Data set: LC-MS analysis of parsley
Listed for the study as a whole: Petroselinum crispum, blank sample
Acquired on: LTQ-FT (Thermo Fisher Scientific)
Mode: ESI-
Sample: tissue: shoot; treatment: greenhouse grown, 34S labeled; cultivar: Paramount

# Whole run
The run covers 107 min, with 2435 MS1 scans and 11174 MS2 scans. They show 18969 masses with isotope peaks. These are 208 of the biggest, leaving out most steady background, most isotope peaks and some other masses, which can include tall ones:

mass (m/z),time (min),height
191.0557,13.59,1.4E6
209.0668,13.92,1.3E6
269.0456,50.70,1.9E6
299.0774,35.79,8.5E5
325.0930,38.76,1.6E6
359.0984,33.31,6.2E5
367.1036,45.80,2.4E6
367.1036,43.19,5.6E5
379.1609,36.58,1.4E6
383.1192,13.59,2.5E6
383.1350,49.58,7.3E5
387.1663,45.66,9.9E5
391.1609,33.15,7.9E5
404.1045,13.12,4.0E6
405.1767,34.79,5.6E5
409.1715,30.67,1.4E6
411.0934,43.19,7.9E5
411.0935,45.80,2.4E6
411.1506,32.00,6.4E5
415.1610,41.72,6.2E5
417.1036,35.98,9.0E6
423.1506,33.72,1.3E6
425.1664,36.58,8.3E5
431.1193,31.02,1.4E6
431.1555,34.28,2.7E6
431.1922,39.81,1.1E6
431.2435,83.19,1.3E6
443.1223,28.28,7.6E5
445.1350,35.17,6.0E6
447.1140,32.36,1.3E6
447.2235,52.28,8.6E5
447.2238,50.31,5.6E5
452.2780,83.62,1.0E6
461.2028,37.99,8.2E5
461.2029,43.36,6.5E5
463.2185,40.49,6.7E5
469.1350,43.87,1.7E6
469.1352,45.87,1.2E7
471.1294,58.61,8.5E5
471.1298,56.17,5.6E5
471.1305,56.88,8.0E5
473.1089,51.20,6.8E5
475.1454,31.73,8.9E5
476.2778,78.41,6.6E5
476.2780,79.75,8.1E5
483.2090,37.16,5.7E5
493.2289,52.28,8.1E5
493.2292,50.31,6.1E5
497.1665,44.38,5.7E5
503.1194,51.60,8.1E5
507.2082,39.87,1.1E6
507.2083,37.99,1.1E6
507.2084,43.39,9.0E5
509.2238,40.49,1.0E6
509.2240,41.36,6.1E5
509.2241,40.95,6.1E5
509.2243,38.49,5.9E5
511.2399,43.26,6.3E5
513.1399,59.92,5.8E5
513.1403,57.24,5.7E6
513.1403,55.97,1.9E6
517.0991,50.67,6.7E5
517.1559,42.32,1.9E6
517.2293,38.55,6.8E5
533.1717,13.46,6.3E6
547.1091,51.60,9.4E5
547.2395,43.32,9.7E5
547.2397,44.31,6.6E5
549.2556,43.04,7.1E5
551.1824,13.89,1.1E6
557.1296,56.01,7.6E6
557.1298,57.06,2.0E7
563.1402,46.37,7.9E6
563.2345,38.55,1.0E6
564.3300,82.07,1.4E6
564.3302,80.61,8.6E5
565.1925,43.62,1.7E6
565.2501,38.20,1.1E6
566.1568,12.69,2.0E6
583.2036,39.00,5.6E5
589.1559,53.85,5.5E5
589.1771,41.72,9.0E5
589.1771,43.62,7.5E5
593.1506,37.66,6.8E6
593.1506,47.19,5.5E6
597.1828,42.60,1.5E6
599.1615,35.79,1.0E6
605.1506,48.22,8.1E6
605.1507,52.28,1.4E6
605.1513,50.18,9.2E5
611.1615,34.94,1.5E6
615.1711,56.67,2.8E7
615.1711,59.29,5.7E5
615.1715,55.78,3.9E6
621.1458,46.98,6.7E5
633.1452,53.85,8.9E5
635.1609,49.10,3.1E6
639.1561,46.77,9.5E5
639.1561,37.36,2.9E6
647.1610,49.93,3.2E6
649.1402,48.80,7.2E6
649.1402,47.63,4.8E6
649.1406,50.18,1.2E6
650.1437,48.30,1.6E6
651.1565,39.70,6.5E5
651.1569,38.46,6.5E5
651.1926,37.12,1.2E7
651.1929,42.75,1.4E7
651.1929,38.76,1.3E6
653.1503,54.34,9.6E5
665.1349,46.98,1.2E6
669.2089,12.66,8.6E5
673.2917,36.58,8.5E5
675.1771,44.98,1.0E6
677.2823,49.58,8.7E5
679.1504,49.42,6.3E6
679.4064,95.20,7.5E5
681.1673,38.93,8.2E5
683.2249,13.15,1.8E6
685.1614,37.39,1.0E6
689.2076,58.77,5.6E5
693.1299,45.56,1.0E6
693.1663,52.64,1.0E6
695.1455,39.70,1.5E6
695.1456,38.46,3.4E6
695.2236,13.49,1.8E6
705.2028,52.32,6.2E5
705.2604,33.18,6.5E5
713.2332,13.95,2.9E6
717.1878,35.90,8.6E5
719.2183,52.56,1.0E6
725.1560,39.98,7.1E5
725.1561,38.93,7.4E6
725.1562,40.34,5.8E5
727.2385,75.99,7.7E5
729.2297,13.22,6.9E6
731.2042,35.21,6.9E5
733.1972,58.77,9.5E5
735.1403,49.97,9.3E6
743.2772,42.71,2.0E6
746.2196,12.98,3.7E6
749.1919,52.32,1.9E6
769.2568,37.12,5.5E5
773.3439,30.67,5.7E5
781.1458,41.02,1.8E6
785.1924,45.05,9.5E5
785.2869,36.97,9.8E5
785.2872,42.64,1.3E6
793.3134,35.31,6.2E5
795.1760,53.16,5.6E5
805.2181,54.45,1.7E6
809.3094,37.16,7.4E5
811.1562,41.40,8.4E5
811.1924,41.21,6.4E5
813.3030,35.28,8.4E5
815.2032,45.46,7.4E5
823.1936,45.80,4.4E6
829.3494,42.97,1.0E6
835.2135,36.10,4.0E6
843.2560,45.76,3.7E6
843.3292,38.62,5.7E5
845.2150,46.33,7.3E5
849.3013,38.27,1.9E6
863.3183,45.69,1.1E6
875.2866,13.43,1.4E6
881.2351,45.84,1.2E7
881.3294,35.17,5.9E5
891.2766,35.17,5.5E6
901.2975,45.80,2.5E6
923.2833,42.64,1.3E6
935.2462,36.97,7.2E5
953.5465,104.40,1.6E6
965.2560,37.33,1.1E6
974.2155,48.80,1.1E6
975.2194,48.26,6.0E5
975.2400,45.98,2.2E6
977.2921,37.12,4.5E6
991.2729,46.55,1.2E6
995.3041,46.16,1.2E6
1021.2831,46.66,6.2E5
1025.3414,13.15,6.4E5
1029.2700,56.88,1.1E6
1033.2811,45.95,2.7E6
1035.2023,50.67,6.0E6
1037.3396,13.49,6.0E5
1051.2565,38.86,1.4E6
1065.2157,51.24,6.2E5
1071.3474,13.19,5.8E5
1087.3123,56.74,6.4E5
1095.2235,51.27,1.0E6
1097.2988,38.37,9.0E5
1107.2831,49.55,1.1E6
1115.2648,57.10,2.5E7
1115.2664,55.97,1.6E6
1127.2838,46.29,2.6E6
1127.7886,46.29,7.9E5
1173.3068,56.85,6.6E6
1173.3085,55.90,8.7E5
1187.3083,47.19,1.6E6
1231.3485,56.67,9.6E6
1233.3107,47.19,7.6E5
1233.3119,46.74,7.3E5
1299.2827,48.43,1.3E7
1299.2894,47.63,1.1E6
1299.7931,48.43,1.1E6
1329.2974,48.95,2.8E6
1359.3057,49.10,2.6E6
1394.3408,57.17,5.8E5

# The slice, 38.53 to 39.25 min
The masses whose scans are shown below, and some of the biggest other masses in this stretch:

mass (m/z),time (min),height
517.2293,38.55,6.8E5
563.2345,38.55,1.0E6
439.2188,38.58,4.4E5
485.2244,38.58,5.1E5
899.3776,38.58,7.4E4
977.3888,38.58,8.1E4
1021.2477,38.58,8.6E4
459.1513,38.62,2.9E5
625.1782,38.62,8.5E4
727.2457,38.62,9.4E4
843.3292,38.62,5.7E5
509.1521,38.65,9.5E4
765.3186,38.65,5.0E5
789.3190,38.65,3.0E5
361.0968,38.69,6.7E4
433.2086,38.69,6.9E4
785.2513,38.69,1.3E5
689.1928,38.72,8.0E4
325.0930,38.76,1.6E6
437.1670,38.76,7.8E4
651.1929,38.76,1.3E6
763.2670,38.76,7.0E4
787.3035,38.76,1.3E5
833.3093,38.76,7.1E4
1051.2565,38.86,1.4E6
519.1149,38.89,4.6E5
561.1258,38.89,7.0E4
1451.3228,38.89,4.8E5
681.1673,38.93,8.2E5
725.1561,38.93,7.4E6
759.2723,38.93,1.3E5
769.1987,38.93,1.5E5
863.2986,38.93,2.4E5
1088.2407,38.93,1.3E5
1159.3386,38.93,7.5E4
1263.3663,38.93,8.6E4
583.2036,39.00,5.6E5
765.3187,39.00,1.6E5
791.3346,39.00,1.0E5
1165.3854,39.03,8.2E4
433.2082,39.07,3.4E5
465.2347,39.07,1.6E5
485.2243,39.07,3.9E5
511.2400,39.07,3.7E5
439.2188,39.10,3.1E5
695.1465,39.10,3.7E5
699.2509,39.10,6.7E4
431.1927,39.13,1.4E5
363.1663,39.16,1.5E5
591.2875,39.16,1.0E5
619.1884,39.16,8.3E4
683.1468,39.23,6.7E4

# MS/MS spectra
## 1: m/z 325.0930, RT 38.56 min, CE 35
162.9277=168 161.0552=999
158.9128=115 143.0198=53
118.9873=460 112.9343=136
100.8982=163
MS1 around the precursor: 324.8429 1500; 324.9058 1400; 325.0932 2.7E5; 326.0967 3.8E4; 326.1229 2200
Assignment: Tentative composition C15H17O8-. Much of the strong signal is not assigned to this ion.

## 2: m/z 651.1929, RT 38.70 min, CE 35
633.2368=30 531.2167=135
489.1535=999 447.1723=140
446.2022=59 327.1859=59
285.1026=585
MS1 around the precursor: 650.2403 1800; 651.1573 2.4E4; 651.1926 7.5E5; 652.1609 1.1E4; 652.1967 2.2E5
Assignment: Tentative composition C30H35O16-.
Annotated peaks: 489.1535 C28H25O8-

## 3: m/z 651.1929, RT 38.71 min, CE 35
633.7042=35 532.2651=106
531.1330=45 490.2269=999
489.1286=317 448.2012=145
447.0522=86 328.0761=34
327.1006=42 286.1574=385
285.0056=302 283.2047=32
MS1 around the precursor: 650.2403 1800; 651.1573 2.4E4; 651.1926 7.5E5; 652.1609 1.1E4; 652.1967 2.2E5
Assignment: Tentative composition C30H35O16-. This scan alone may not settle the call. Much of the strong signal is not assigned to this ion.

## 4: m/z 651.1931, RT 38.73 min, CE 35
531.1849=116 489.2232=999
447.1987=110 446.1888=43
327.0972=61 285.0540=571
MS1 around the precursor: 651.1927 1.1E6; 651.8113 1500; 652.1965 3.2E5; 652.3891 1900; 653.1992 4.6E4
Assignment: Tentative composition C30H35O16-. This scan alone may not settle the call. Much of the strong signal is not assigned to this ion.

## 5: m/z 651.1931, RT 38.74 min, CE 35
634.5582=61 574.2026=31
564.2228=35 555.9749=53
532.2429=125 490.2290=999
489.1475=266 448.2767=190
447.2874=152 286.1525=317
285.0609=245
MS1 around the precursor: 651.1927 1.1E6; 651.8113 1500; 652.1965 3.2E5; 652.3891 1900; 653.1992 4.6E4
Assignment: Tentative composition C30H35O16-. This scan alone may not settle the call. Much of the strong signal is not assigned to this ion.

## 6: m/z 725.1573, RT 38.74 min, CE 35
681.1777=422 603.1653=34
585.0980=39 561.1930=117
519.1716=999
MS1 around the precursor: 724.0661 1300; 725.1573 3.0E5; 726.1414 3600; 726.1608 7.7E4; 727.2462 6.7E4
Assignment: Composition C31H33O20-; not identified further. This scan alone may not settle the call.

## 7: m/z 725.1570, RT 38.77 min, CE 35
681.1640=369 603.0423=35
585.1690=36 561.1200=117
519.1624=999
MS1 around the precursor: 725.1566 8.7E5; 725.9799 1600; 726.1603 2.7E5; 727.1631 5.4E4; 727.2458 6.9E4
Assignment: Composition C31H33O20-; not identified further. This scan alone may not settle the call.

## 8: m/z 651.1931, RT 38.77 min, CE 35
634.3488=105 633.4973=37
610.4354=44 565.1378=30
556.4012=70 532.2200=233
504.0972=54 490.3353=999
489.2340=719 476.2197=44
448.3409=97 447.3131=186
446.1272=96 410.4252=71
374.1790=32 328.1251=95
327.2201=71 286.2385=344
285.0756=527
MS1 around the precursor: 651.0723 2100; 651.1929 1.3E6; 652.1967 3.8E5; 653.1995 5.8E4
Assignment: Tentative composition C30H35O16-. Much of the strong signal is not assigned to this ion.

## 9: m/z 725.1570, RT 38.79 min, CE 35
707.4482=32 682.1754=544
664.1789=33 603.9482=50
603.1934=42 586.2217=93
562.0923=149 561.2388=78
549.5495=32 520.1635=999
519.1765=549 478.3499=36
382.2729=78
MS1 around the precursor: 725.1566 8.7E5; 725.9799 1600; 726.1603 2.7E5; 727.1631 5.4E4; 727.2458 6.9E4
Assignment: Composition C31H33O20-; not identified further. This scan alone may not settle the call.

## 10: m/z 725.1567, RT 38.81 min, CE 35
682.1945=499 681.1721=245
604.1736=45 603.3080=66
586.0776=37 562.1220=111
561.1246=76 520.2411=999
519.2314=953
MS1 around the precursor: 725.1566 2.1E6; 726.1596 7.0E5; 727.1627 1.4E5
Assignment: Composition C31H33O20-; not identified further. This scan alone may not settle the call. Much of the strong signal is not assigned to this ion.

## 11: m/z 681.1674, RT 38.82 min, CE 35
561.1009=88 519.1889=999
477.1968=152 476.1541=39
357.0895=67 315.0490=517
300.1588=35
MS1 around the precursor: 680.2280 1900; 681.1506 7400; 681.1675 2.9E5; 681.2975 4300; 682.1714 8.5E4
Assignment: Ion C30H33O18-, likely [M-H]- of C30H34O18; structure open. Likely class: Flavonoids. This scan alone may not settle the call.
Annotated peaks: 519.1889 C26H31O11-

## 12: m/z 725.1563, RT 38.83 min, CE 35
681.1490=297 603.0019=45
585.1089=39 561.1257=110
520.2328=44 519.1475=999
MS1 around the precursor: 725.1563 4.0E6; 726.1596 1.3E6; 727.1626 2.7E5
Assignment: Composition C31H33O20-; not identified further. This scan alone may not settle the call.

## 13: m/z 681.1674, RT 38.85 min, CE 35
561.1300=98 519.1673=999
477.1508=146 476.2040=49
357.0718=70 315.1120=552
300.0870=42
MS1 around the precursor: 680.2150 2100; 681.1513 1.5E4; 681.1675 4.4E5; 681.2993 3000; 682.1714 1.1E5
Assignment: Ion C30H33O18-, likely [M-H]- of C30H34O18; structure open. Likely class: Flavonoids. This scan alone may not settle the call.

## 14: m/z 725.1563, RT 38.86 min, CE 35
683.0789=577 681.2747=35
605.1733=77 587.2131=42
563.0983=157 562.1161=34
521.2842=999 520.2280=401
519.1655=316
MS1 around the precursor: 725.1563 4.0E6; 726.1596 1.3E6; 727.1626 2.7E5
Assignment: Composition C31H33O20-; not identified further. This scan alone may not settle the call. Much of the strong signal is not assigned to this ion.

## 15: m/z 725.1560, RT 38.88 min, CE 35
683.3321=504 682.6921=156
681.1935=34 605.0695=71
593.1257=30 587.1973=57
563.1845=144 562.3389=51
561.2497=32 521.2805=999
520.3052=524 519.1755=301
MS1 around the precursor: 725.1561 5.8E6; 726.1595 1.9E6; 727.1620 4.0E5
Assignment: Composition C31H33O20-; not identified further. This scan alone may not settle the call. Much of the strong signal is not assigned to this ion.

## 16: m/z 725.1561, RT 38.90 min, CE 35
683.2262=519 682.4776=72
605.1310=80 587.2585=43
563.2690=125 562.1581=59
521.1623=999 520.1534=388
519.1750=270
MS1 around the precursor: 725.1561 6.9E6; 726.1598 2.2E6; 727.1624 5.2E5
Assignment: Composition C31H33O20-; not identified further. This scan alone may not settle the call.

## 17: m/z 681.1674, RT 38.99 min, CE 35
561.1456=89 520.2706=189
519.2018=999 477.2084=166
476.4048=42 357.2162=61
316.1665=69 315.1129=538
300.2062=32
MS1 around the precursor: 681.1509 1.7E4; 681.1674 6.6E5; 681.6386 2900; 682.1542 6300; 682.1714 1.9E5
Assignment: Composition C30H33O18-; not identified further. This scan alone may not settle the call. Much of the strong signal is not assigned to this ion.

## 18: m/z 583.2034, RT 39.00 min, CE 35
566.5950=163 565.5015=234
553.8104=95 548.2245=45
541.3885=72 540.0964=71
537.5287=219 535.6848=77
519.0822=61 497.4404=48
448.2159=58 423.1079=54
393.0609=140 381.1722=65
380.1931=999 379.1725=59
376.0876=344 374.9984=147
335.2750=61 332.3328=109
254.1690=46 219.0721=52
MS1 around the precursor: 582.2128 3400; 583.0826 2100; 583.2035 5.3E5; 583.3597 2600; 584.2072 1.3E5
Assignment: Tentative composition C27H35O14-. This scan alone may not settle the call.

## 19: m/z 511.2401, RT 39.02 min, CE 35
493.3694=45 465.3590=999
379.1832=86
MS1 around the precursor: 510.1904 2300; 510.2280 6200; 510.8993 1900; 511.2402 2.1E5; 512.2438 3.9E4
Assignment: Composition C22H39O13-; not identified further. This scan alone may not settle the call. Much of the strong signal is not assigned to this ion.

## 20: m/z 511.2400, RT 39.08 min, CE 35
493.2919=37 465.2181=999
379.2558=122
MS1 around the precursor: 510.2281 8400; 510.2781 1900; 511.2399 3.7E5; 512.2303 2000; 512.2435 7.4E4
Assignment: Composition C22H39O13-; not identified further. This scan alone may not settle the call. Much of the strong signal is not assigned to this ion.

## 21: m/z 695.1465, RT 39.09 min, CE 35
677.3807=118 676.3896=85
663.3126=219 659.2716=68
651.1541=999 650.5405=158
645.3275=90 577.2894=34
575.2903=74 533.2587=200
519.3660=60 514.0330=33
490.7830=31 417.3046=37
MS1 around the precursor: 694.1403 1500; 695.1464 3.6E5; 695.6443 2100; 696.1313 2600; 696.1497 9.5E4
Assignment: Tentative composition C30H31O19-.
Annotated peaks: 651.1541 C29H31O17- (CO2 lost)

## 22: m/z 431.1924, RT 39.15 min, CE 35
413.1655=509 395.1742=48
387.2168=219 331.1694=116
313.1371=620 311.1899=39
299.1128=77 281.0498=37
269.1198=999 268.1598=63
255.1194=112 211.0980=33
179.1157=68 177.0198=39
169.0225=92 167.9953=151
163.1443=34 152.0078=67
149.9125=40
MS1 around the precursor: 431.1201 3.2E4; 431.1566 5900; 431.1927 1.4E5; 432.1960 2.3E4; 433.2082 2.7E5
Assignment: Tentative composition C20H31O10-. This scan alone may not settle the call. Much of the strong signal is not assigned to this ion.

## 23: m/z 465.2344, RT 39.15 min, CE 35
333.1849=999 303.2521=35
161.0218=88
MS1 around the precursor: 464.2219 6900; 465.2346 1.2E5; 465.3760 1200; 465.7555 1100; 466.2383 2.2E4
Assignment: Tentative composition C21H37O11-. Another ion of the same compound would help confirm this. Much of the strong signal is not assigned to this ion.

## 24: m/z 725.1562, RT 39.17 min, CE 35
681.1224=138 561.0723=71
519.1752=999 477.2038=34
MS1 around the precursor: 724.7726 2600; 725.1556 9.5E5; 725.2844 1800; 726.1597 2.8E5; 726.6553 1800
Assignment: Composition C31H33O20-; not identified further. This scan alone may not settle the call.

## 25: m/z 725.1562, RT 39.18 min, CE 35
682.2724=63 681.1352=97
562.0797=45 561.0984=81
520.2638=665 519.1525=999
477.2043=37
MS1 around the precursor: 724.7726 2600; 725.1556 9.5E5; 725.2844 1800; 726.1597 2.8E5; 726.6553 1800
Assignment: Ion C31H33O20-, likely [M-H]- of C31H34O20; structure open. This scan alone may not settle the call.
Annotated peaks: 519.1525 C25H27O12-

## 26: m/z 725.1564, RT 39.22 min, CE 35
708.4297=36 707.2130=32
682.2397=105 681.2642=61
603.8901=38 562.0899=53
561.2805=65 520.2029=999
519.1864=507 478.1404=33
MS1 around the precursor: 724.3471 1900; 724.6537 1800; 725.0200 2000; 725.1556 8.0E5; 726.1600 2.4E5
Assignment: Tentative formulas, best first: C25H34N4O19P- 0.11.

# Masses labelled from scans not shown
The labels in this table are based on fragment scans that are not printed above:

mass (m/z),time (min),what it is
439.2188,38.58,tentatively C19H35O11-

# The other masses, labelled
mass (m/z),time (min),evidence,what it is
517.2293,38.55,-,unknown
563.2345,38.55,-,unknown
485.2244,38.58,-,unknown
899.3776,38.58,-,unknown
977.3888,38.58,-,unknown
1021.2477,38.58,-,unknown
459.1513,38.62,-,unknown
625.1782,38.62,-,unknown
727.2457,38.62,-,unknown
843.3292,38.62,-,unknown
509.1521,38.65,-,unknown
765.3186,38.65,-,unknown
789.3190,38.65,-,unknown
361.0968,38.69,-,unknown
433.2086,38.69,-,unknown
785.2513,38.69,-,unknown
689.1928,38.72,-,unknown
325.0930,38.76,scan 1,tentatively C15H17O8- (the spectrum may be mixed)
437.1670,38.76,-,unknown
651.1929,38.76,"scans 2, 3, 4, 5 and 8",tentatively C30H35O16-
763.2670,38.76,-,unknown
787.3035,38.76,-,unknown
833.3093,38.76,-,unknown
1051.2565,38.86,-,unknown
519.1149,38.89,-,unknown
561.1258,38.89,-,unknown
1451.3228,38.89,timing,probably [2M-H]- of the molecule that gives 725.1561 (C31H34O20)
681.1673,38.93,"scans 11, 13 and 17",probably C30H34O18 [M-H]-
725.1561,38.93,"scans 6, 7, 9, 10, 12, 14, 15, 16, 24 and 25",probably C31H34O20 [M-H]-
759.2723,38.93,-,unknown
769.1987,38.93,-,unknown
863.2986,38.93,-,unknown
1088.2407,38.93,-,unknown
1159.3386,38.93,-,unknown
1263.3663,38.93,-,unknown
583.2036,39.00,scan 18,tentatively C27H35O14-
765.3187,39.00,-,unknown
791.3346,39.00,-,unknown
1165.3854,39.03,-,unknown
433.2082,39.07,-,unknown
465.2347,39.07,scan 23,tentatively C21H37O11- (the spectrum may be mixed)
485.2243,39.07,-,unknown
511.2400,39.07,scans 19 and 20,probably C22H39O13- (the spectrum may be mixed)
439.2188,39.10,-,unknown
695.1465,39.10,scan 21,tentatively C30H31O19-
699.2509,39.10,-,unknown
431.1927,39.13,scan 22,tentatively C20H31O10- (the spectrum may be mixed)
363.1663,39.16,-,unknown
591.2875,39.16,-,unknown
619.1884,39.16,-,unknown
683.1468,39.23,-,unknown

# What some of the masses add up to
- At 38.93 min, 2 masses probably come from one molecule, C31H34O20: 725.1561 [M-H]- and 1451.3228 [2M-H]-.